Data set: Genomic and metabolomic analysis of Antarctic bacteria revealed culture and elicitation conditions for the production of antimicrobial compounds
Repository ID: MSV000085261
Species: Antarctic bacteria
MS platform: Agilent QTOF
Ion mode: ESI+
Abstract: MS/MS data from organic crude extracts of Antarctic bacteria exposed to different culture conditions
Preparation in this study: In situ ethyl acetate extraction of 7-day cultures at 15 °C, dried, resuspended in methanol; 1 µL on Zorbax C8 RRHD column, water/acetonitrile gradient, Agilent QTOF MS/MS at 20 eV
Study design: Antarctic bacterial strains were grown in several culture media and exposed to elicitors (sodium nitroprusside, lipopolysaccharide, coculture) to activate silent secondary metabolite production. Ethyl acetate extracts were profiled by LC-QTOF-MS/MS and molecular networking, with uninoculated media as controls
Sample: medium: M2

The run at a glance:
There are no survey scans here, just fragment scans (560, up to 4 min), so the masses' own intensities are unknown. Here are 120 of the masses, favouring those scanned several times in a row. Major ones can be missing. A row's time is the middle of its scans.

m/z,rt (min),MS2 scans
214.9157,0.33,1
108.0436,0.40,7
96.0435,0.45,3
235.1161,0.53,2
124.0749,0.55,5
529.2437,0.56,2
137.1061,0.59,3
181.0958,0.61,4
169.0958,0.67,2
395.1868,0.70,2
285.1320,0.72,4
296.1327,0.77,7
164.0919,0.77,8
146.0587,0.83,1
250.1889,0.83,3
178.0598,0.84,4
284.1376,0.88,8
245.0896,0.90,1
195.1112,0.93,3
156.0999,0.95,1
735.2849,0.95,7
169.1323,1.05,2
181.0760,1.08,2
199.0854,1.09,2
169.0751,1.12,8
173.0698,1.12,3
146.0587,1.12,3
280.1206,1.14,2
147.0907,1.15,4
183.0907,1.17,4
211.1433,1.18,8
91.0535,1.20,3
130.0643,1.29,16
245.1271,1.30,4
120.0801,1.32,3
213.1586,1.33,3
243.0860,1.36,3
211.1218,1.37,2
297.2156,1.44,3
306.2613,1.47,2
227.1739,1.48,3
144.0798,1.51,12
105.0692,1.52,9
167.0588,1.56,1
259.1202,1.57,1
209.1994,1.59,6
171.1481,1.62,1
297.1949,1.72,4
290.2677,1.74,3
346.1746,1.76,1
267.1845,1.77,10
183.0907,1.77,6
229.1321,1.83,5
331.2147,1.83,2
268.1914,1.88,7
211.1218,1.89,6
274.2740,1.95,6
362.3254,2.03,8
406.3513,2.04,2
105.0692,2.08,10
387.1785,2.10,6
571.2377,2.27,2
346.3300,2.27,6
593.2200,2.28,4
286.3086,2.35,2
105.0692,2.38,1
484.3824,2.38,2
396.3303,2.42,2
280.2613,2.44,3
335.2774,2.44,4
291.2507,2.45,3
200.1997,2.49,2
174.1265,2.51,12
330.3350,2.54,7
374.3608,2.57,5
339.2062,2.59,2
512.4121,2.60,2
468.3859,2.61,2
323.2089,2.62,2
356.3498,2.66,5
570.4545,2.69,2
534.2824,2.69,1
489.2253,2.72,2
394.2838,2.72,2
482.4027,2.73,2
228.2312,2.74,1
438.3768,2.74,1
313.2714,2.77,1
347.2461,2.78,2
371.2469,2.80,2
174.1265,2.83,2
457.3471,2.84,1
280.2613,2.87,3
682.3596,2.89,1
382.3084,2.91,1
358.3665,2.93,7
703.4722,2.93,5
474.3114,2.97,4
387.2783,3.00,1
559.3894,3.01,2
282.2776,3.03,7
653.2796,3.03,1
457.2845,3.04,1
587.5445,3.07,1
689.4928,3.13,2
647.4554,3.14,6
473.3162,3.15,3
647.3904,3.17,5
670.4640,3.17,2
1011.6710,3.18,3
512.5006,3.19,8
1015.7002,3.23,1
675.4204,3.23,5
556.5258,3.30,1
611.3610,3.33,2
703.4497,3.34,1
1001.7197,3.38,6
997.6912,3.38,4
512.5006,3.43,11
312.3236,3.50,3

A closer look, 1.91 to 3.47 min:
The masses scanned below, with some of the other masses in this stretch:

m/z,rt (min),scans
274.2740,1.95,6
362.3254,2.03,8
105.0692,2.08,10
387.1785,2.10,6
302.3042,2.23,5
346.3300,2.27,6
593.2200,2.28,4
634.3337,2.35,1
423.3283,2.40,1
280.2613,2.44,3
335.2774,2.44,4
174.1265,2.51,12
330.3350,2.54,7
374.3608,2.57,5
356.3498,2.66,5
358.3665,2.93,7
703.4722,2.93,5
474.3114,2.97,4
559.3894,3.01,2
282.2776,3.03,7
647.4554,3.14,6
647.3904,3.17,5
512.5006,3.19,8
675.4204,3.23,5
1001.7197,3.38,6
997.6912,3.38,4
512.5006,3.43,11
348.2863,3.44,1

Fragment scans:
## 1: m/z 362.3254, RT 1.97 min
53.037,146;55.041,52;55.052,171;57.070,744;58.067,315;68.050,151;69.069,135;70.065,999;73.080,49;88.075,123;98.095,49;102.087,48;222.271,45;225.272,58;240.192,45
Ion C20H44NO4+, likely [M+H]+ of C20H43NO4; structure open. Class: Organonitrogen compounds.
Peak formulas, by exact mass:
- m/z 53.037 C4H5+
- m/z 57.070 C4H9+
- m/z 68.050 C4H6N+
- m/z 69.069 C5H9+
- m/z 70.065 C4H8N+
- m/z 88.075 C4H10NO+
- m/z 98.095 C6H12N+
Ranked candidates for C20H43NO4 [M+H]+:
- CCCCCCCCCCCCN(CCOCCO)CCOCCO 0.22
- CCCCCCCCCCCCOCCOCCN(CCO)CCO (in silico) 0.05
- none of these 0.73

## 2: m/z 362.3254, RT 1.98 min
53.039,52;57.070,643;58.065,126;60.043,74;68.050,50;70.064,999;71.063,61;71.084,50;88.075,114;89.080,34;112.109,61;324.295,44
Ion C20H44NO4+, likely [M+H]+ of C20H43NO4; structure open. Class: Organonitrogen compounds.
Peak formulas, by exact mass:
- m/z 53.039 C4H5+
- m/z 57.070 C4H9+
- m/z 58.065 C3H8N+
- m/z 60.043 C2H6NO+
- m/z 68.050 C4H6N+
- m/z 70.064 C4H8N+
- m/z 71.084 C5H11+
- m/z 88.075 C4H10NO+
Ranked candidates for C20H43NO4 [M+H]+:
- CCCCCCCCCCCCN(CCOCCO)CCOCCO 0.22
- CCCCCCCCCCCCOCCOCCN(CCO)CCO (in silico) 0.05
- none of these 0.73

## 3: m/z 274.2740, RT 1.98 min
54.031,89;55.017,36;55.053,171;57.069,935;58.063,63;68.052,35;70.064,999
[M+H]+ of C16H35NO2. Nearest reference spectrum Lauryldiethanolamine, C(CO)N(CCO)CCCCCCCCCCCC; the fit is partial, so an isomer is as likely. Branching and double-bond position are not determined by this spectrum.
Peak formulas, by exact mass:
- m/z 55.053 C4H7+
- m/z 57.069 C4H9+
- m/z 70.064 C4H8N+

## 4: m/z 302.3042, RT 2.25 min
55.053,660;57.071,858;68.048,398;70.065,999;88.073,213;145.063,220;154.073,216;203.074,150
Composition C18H40NO2+; not identified further. Class: Organonitrogen compounds.
Peak formulas, by exact mass:
- m/z 55.053 C4H7+
- m/z 57.071 C4H9+
- m/z 68.048 C4H6N+
- m/z 70.065 C4H8N+
Ranked candidates for C18H39NO2 [M+H]+:
- 2,2'-(Tetradecylimino)diethanol, CCCCCCCCCCCCCCN(CCO)CCO 0.36
- none of these 0.64

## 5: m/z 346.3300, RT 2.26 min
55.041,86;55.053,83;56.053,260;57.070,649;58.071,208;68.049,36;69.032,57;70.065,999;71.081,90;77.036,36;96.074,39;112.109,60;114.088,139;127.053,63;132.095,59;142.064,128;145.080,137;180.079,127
Composition C20H44NO3+; not identified further. Class: Fatty Acyls.
Peak formulas, by exact mass:
- m/z 55.053 C4H7+
- m/z 57.070 C4H9+
- m/z 69.032 C4H5O+

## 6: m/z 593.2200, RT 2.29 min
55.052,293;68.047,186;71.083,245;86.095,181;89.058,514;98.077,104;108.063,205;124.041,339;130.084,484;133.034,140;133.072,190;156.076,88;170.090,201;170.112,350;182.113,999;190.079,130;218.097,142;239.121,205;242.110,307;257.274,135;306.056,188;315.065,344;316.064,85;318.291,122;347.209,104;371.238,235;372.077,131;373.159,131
By mass alone: 89.058 C4H9O2+, 86.095 C5H12N+. Candidate ion formulas, none certain: C27H37N4O9S+, score 0.12.

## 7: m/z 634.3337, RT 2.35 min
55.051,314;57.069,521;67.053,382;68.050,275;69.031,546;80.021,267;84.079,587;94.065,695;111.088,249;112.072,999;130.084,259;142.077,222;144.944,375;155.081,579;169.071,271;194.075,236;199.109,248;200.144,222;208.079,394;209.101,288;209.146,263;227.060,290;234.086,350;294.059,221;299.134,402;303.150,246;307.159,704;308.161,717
By mass alone: 94.065 C6H8N+, 84.079 C5H10N+, 68.050 C4H6N+, 57.069 C4H9+.

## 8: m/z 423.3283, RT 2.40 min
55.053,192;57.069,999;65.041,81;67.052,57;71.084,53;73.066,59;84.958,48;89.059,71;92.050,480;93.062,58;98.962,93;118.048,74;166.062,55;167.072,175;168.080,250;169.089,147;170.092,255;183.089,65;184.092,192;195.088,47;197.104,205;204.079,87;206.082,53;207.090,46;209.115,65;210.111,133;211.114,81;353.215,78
Best ion formula, uncertain: C22H47O7+. This ion alone may not settle the call.
Peak formulas, by exact mass:
- m/z 55.053 C4H7+
- m/z 57.069 C4H9+
- m/z 73.066 C4H9O+
- m/z 89.059 C4H9O2+
- m/z 209.115 C12H17O3+

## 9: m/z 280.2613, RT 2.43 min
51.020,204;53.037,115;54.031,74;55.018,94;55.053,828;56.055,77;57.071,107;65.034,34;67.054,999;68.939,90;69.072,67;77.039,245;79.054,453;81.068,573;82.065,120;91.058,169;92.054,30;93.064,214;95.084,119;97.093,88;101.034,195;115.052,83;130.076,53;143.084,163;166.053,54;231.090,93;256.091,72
Ion C18H34NO+, likely [M+H]+ of C18H33NO; structure open.
Peak formulas, by exact mass:
- m/z 53.037 C4H5+
- m/z 55.018 C3H3O+
- m/z 55.053 C4H7+
- m/z 67.054 C5H7+
- m/z 77.039 C6H5+
- m/z 79.054 C6H7+
- m/z 81.068 C6H9+
- m/z 82.065 C5H8N+
- m/z 95.084 C7H11+

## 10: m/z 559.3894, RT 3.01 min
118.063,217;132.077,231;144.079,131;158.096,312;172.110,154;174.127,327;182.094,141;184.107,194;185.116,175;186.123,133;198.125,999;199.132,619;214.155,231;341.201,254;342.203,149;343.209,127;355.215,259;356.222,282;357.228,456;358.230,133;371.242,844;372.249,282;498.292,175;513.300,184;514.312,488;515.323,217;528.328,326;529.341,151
Unassigned.

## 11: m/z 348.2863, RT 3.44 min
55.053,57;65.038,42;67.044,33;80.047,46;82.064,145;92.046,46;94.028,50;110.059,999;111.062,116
Best ion formula, uncertain: C22H38NO2+.
Peak formulas, by exact mass:
- m/z 55.053 C4H7+
- m/z 65.038 C5H5+
- m/z 82.064 C5H8N+
- m/z 94.028 C5H4NO+
- m/z 110.059 C6H8NO+

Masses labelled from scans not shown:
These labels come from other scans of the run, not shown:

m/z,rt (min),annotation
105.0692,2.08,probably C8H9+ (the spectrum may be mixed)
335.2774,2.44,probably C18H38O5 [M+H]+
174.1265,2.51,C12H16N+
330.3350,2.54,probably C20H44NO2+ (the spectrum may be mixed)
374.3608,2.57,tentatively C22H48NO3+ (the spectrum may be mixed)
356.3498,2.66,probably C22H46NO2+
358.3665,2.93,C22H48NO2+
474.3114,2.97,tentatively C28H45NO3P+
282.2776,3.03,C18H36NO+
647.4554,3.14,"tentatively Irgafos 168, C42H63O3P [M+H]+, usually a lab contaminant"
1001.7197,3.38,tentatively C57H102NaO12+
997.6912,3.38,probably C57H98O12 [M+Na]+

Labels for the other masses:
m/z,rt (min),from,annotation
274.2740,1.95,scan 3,"tentatively Lauryldiethanolamine or an isomer, C16H35NO2 [M+H]+, usually a lab contaminant"
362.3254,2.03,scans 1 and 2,probably C20H43NO4 [M+H]+
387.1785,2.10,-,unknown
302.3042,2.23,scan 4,C18H40NO2+
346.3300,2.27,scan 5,C20H44NO3+
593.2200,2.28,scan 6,unknown
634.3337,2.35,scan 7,unknown
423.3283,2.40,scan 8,tentatively C22H47O7+
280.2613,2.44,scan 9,probably C18H33NO [M+H]+
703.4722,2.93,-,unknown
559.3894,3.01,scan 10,unknown
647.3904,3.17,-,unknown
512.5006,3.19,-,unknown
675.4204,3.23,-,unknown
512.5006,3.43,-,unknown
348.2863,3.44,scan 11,tentatively C22H38NO2+